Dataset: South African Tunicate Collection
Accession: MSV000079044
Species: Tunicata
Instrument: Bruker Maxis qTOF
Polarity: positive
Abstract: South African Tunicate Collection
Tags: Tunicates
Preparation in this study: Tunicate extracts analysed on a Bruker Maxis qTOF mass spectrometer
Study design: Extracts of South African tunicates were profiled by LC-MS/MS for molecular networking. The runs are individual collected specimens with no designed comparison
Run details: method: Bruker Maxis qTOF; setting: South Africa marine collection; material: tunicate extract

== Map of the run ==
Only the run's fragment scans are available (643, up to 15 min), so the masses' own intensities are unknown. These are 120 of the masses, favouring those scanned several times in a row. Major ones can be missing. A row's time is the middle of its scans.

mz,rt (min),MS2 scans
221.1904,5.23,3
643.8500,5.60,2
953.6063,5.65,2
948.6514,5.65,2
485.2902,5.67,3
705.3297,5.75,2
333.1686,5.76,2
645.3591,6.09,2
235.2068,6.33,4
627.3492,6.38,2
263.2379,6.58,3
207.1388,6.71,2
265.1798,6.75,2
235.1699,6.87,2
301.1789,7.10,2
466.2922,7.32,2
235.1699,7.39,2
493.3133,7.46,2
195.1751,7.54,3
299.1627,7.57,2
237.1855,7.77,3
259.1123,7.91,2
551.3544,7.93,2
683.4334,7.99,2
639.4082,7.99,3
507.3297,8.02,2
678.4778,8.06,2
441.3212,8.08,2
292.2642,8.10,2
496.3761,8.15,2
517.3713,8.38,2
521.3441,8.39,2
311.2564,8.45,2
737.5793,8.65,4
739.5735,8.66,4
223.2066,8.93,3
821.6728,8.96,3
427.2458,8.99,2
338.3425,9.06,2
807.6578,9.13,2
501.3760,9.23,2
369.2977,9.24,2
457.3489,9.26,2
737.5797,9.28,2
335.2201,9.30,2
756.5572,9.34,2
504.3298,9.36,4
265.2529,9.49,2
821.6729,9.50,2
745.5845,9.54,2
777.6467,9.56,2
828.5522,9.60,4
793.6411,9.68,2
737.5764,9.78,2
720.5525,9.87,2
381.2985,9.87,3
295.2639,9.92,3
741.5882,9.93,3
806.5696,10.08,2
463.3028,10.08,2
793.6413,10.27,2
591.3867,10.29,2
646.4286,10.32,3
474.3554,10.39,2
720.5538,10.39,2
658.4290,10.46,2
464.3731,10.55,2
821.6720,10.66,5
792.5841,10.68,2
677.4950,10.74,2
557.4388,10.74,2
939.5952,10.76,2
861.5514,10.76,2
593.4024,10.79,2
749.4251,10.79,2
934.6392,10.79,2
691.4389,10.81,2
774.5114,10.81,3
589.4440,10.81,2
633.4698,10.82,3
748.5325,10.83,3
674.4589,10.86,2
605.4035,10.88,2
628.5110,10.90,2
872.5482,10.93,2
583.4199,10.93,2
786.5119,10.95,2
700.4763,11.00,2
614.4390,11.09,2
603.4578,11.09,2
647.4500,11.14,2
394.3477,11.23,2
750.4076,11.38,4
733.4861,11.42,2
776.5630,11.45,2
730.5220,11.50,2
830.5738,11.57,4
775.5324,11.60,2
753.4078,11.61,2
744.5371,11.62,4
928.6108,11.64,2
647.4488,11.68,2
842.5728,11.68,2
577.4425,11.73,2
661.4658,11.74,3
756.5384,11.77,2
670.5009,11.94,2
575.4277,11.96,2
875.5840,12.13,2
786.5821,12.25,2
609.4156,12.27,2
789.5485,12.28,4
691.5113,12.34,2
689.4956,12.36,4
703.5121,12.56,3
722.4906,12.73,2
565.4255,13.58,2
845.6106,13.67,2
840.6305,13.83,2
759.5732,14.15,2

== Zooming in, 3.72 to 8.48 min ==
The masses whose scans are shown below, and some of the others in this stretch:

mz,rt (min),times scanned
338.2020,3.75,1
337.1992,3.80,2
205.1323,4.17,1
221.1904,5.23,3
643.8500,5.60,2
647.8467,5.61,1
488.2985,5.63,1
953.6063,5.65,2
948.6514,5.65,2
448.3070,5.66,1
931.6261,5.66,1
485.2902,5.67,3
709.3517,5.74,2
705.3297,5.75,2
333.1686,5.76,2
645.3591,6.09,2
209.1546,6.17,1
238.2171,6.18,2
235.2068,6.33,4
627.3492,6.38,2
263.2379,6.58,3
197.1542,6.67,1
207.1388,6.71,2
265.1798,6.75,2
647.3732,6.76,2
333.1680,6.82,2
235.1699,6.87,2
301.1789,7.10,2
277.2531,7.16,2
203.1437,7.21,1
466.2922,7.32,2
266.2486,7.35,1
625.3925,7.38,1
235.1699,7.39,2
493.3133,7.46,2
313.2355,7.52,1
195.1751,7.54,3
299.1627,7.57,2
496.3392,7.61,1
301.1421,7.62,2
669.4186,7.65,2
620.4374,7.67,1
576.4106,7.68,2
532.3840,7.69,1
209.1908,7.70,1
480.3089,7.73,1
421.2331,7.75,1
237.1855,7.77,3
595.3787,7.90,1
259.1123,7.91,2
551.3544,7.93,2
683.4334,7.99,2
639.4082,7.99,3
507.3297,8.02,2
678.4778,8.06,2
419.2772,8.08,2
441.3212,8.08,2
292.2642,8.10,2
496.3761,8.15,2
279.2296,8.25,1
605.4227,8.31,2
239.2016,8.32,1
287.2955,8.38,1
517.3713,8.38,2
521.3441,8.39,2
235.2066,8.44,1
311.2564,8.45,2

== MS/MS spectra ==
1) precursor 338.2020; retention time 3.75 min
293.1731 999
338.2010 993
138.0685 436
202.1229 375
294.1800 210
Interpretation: [M+H]+ of C15H24N6O3; best candidate, uncertain: C1CN(c2nc(N3CCOCC3)nc(N3CCOCC3)n2)CCO1. What was isolated is the M+1 isotope of that ion.

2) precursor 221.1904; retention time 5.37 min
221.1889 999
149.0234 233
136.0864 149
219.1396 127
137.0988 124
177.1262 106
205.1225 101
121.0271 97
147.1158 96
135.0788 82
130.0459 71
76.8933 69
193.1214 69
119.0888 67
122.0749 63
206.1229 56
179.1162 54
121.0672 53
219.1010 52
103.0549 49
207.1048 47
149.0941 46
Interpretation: Composition C15H25O+; not identified further. A better scan would help confirm this.

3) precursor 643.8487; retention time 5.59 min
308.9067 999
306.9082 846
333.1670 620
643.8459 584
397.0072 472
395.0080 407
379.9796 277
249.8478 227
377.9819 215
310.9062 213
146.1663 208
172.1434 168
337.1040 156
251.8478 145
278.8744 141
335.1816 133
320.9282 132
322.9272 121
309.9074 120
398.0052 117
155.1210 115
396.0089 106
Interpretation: Low-mass fragments fit 172.1434 C8H18N3O+, 146.1663 C7H20N3+.

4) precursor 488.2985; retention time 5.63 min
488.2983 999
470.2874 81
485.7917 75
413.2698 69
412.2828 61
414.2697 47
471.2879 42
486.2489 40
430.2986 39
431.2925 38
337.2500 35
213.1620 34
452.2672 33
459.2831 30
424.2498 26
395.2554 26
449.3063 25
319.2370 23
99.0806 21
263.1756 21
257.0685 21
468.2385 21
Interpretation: [M+Na]+ of C26H43NO6; a weak lead is glycocholic acid, CC(CCC(=O)NCC(=O)O)C1CCC2C3C(O)CC4CC(O)CCC4(C)C3CC(O)C12C or something close to it.

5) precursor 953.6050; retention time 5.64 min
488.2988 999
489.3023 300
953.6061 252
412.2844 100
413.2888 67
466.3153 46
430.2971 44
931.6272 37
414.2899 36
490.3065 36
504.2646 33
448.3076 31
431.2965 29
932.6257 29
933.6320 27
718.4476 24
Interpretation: Elutes with scan 4, and the two masses fit one molecule, C26H43NO6, as [M+Na]+ there and [2M+Na]+ here. The ion is then C52H86N2NaO12+.

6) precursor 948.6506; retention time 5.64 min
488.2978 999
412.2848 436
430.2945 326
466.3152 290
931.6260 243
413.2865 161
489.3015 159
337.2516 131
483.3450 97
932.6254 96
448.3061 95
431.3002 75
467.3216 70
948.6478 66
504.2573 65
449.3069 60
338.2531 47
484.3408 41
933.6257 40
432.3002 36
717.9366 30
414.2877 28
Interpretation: Elutes with scan 4, and the two masses fit one molecule, C26H43NO6, as [M+Na]+ there and [2M+NH4]+ here. Likely glycocholic acid, CC(CCC(=O)NCC(=O)O)C1CCC2C3C(O)CC4CC(O)CCC4(C)C3CC(O)C12C or a close isomer (C26H43NO6, [2M+NH4]+). Likely class: Steroids and steroid derivatives. Another ion of the same compound would help confirm this.
Peak formulas, by exact mass: 449.3069 C30H41O3+ | 467.3216 C23H47O9+ | 931.6260 C52H87N2O12+ (loss of NH3) | 932.6254 C51H86N3O12+ (loss of CH4) | 948.6478 precursor

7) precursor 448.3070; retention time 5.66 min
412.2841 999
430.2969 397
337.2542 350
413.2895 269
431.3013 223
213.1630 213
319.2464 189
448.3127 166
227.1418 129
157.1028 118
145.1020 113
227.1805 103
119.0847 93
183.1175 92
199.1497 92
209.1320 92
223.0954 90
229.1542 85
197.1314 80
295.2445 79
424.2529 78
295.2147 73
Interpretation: Elutes with scan 6, and the two masses fit one molecule, C26H43NO6, as [2M+NH4]+ there and [M+H-H2O]+ here. The ion is then C26H42NO5+.
Peak formulas, by exact mass: 119.0847 C9H11+ | 145.1020 C11H13+ | 157.1028 C12H13+ | 183.1175 C14H15+ | 197.1314 C15H17+ | 199.1497 C15H19+ | 209.1320 C16H17+ | 213.1630 C16H21+ | 223.0954 C12H15O4+ | 227.1418 C16H19O+ | 227.1805 C17H23+ | 295.2445 C22H31+ | 319.2464 C17H35O5+ | 337.2542 C24H33O+ | 412.2841 C26H38NO3+ (loss of 2 H2O) | 430.2969 C26H40NO4+ (loss of H2O)

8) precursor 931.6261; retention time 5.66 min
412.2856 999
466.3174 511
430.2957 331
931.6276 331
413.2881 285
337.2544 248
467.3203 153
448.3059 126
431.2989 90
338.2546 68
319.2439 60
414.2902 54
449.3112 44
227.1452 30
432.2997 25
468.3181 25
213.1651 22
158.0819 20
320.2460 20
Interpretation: Appears at about the same time as scan 6, and together they fit one molecule, C26H43NO6, as [2M+NH4]+ there and [2M+H]+ here. So this ion is probably C52H87N2O12+.
Peak formulas, by exact mass: 319.2439 C24H31+ | 337.2544 C24H33O+ | 338.2546 C16H36NO6+ | 412.2856 C26H38NO3+ | 430.2957 C26H40NO4+ | 448.3059 C26H42NO5+ | 466.3174 C26H44NO6+ | 931.6276 precursor

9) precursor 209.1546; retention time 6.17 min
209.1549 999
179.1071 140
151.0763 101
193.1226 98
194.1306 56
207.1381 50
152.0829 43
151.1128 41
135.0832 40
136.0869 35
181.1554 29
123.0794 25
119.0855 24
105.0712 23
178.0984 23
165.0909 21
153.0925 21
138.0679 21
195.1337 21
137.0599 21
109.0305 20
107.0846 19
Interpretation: Ion C13H21O2+, likely [M+H]+ of C13H20O2; structure open. Likely class: Pyrans.
Peak formulas, by exact mass: 105.0712 C8H9+ | 107.0846 C8H11+ | 119.0855 C9H11+ (loss of C4H10O2) | 123.0794 C8H11O+ (loss of C5H10O) | 137.0599 C8H9O2+ (loss of C5H12) | 151.0763 C9H11O2+ (loss of C4H10) | 151.1128 C10H15O+ (loss of C3H6O) | 153.0925 C9H13O2+ (loss of C4H8) | 165.0909 C10H13O2+ (loss of C3H8) | 179.1071 C11H15O2+ (loss of C2H6) | 193.1226 C12H17O2+ (loss of CH4) | 209.1549 precursor

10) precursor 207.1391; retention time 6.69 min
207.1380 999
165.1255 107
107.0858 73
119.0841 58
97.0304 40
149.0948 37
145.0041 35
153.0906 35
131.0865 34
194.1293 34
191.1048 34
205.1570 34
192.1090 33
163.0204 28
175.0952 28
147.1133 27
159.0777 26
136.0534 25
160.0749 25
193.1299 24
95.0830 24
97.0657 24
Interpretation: Composition C13H19O2+; not identified further. A better scan would help confirm this.

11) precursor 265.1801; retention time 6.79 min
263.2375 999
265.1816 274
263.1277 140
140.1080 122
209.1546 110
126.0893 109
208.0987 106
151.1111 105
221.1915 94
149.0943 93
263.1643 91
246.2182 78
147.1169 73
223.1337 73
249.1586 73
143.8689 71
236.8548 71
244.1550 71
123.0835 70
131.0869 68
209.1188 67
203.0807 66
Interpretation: Ion formula probably C16H25O3+. A better scan would help confirm this. Much of the strong signal is not assigned to this ion.

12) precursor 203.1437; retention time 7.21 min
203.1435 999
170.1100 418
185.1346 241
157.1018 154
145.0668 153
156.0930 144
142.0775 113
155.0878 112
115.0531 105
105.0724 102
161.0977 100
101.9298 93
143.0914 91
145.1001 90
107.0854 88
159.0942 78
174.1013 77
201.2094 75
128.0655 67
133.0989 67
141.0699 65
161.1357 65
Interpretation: Ion formula probably C14H19O+.

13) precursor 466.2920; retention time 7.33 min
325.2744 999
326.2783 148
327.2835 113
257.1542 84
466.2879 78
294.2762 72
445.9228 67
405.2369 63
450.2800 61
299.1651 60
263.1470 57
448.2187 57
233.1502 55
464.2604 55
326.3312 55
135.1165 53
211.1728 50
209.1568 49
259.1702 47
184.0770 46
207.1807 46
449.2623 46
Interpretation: [M+H]+ of LPE 17:1, C22H44NO7P (rule-based lipid annotation).
Peak formulas, by exact mass: 135.1165 C10H15+ | 184.0770 C12H10NO+ | 325.2744 C20H37O3+

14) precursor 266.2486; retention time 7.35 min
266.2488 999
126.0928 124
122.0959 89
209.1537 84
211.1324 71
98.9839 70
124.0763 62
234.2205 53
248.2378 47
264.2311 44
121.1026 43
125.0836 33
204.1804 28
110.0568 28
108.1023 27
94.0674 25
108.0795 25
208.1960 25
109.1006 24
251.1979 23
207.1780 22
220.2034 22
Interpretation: Ion formula probably C17H32NO+.

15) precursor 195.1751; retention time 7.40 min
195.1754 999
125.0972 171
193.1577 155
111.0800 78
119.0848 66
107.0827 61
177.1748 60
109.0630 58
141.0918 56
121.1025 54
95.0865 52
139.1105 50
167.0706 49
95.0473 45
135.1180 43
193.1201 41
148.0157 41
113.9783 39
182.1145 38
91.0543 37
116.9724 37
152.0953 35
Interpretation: Ion C13H23O+, likely [M+H]+ of C13H22O; structure open.

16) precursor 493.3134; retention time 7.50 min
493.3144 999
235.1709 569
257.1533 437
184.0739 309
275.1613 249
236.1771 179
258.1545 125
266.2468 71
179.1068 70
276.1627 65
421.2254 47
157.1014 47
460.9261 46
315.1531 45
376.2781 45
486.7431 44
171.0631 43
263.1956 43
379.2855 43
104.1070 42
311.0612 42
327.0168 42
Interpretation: Low-mass fragments fit 157.1014 C12H13+, 104.1070 C5H14NO+.

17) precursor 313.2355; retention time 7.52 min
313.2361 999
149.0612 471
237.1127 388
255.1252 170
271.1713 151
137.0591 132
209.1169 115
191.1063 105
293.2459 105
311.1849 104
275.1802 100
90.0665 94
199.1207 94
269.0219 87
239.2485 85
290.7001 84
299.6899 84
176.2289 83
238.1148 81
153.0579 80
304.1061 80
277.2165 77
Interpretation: Ion formula probably C18H33O4+. This spectrum alone may not be enough to confirm it.

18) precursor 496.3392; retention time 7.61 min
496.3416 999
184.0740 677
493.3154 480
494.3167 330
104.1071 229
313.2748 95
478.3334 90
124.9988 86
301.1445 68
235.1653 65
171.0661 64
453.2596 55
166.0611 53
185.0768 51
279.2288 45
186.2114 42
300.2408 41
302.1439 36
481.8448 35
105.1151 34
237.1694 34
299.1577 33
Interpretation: lysophosphatidylcholine; LPC 16:0; C24H50NO7P; [M+H]+. The spectrum gives chain length, not branching or attachment site.
Peak formulas, by exact mass: 104.1071 C5H14NO+ | 124.9988 C2H6O4P+ | 171.0661 C8H11O4+ | 184.0740 C5H15NO4P+ | 313.2748 C19H37O3+ | 478.3334 C24H49NO6P+ (loss of H2O) | 496.3416 precursor

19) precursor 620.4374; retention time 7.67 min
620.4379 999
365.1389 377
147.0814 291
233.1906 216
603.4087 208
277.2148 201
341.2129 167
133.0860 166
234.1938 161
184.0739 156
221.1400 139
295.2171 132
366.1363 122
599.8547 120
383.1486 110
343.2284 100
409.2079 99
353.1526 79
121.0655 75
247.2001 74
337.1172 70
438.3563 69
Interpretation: Formula candidates: C38H58N3O4+, score 0.09.

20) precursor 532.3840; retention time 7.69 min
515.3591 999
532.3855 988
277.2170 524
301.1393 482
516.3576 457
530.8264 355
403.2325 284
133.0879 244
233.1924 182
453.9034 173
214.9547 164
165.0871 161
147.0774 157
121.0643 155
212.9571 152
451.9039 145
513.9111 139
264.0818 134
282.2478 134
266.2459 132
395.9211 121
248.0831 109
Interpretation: Ion formula probably C28H54NO8+. This spectrum alone may not be enough to confirm it.

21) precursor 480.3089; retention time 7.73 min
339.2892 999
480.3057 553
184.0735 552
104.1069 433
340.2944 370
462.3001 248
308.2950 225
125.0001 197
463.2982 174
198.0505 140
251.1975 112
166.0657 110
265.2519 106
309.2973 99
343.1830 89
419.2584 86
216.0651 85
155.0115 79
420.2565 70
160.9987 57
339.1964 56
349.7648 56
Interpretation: Composition C23H47NO7P+; not identified further. Likely class: Glycerophospholipids.
Peak formulas, by exact mass: 104.1069 C5H14NO+ | 125.0001 C2H6O4P+ | 155.0115 C3H8O5P+ | 166.0657 C12H8N+ | 184.0735 C5H15NO4P+ | 265.2519 C18H33O+ | 308.2950 C20H38NO+ | 339.1964 C15H32O6P+ | 339.2892 C21H39O3+ | 419.2584 C21H40O6P+ (loss of C2H7NO) | 462.3001 C23H45NO6P+ (loss of H2O) | 480.3057 precursor

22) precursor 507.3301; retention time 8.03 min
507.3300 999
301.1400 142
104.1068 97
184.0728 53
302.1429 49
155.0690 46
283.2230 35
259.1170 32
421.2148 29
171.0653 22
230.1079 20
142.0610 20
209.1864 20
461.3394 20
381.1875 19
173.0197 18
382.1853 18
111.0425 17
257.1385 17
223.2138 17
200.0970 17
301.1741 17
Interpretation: Low-mass fragments fit 104.1068 C5H14NO+. Commonly read as 104.1068 (choline), though other structures fit.

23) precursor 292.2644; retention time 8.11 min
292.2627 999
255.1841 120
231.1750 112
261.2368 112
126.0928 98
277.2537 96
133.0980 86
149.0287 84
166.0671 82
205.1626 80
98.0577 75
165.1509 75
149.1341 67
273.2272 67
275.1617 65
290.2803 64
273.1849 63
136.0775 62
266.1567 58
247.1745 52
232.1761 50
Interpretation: Ion formula probably C19H34NO+. A better scan would help confirm this.

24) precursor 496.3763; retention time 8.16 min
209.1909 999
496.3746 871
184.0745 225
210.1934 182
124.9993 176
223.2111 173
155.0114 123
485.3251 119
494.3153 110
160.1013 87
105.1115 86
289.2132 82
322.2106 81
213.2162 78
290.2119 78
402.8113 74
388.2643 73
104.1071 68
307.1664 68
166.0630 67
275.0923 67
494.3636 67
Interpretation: Ion C25H55NO6P+, likely [M+H]+ of C25H54NO6P; structure open. Likely class: Glycerophospholipids.
Peak formulas, by exact mass: 104.1071 C5H14NO+ | 124.9993 C2H6O4P+ | 155.0114 C3H8O5P+ | 166.0630 C5H13NO3P+ | 184.0745 C5H15NO4P+ | 209.1909 C14H25O+ | 496.3746 precursor

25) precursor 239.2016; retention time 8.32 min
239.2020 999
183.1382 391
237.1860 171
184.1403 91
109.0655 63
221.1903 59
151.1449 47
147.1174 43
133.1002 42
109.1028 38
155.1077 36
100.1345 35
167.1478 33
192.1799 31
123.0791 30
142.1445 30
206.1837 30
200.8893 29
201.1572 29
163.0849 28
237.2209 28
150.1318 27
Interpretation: Composition C15H27O2+; not identified further.
Peak formulas, by exact mass: 109.0655 C7H9O+ | 155.1077 C9H15O2+ (loss of C6H12) | 183.1382 C11H19O2+ (loss of C4H8) | 221.1903 C15H25O+ (loss of H2O) | 239.2020 precursor

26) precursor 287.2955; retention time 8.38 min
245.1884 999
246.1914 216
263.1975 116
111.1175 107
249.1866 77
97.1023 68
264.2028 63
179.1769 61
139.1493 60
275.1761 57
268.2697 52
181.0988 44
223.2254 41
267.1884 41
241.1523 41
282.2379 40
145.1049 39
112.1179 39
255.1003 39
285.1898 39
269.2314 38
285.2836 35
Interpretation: Unknown.

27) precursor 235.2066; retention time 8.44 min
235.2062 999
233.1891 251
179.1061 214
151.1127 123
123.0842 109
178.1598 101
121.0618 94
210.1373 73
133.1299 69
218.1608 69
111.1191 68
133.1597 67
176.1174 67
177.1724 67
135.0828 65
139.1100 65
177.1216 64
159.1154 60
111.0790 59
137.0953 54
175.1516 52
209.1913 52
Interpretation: Ion formula probably C16H27O+.

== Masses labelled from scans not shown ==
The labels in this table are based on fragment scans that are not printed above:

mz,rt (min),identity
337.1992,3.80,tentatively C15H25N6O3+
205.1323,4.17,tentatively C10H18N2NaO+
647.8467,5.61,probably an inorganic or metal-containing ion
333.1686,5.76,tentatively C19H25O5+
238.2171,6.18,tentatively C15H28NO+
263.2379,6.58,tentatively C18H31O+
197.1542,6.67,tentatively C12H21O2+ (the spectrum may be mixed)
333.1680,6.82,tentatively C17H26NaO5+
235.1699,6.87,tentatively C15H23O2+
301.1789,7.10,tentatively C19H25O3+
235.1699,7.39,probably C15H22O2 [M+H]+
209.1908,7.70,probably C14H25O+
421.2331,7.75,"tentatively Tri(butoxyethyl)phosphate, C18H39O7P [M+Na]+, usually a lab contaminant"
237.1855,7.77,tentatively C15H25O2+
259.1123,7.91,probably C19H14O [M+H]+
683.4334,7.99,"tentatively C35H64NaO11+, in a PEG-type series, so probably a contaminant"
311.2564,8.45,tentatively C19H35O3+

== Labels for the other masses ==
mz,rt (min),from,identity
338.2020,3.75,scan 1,perhaps an isotope peak of C15H25N6O3+
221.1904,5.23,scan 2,probably C15H25O+
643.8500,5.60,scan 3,not assigned
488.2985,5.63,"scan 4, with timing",probably [M+Na]+ of the molecule that gives 948.6514 (likely glycocholic acid or an isomer)
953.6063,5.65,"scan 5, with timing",probably [2M+Na]+ of the molecule that gives 948.6514 (likely glycocholic acid or an isomer)
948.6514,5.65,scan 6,"likely glycocholic acid or an isomer, C26H43NO6 [2M+NH4]+"
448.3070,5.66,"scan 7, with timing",probably [M+H-H2O]+ of the molecule that gives 948.6514 (likely glycocholic acid or an isomer)
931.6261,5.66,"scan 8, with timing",probably [2M+H]+ of the molecule that gives 948.6514 (likely glycocholic acid or an isomer)
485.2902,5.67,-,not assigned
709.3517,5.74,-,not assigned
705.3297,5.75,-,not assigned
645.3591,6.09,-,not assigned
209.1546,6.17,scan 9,probably C13H20O2 [M+H]+
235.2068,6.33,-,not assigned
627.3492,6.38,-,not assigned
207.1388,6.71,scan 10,probably C13H19O2+
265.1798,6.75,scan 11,tentatively C16H25O3+ (the spectrum may be mixed)
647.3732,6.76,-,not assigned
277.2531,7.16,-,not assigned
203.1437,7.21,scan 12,tentatively C14H19O+
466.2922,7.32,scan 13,"LPE 17:1, C22H44NO7P [M+H]+"
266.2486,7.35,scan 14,tentatively C17H32NO+
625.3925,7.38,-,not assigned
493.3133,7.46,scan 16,not assigned
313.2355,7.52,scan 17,tentatively C18H33O4+
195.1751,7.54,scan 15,probably C13H22O [M+H]+
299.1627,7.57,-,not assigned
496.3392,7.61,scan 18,"LPC 16:0, C24H50NO7P [M+H]+"
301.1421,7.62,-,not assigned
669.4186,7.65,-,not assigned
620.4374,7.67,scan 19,not assigned
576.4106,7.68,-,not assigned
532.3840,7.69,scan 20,tentatively C28H54NO8+
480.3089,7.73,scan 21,C23H47NO7P+
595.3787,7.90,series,"likely an ethoxylated polymer, one of a series 44.026 Da apart in neutral mass"
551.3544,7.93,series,"likely an ethoxylated polymer, one of a series 44.026 Da apart in neutral mass"
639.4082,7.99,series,"likely an ethoxylated polymer, one of a series 44.026 Da apart in neutral mass"
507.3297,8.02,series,"likely an ethoxylated polymer, one of a series 44.026 Da apart in neutral mass"
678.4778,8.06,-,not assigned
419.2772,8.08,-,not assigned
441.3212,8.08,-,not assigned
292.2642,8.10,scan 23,tentatively C19H34NO+
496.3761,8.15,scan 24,probably C25H54NO6P [M+H]+
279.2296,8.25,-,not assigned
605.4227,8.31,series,"likely an ethoxylated polymer, one of a series 44.026 Da apart in neutral mass"
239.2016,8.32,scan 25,C15H27O2+
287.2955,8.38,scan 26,not assigned
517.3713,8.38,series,"likely an ethoxylated polymer, one of a series 44.026 Da apart in neutral mass"
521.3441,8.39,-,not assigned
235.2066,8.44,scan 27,tentatively C16H27O+

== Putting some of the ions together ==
- At 5.65 min, 5 masses probably come from one molecule, likely glycocholic acid or an isomer (C26H43NO6): 948.6514 [2M+NH4]+, 488.2985 [M+Na]+, 448.3070 [M+H-H2O]+, 931.6261 [2M+H]+ and 953.6063 [2M+Na]+.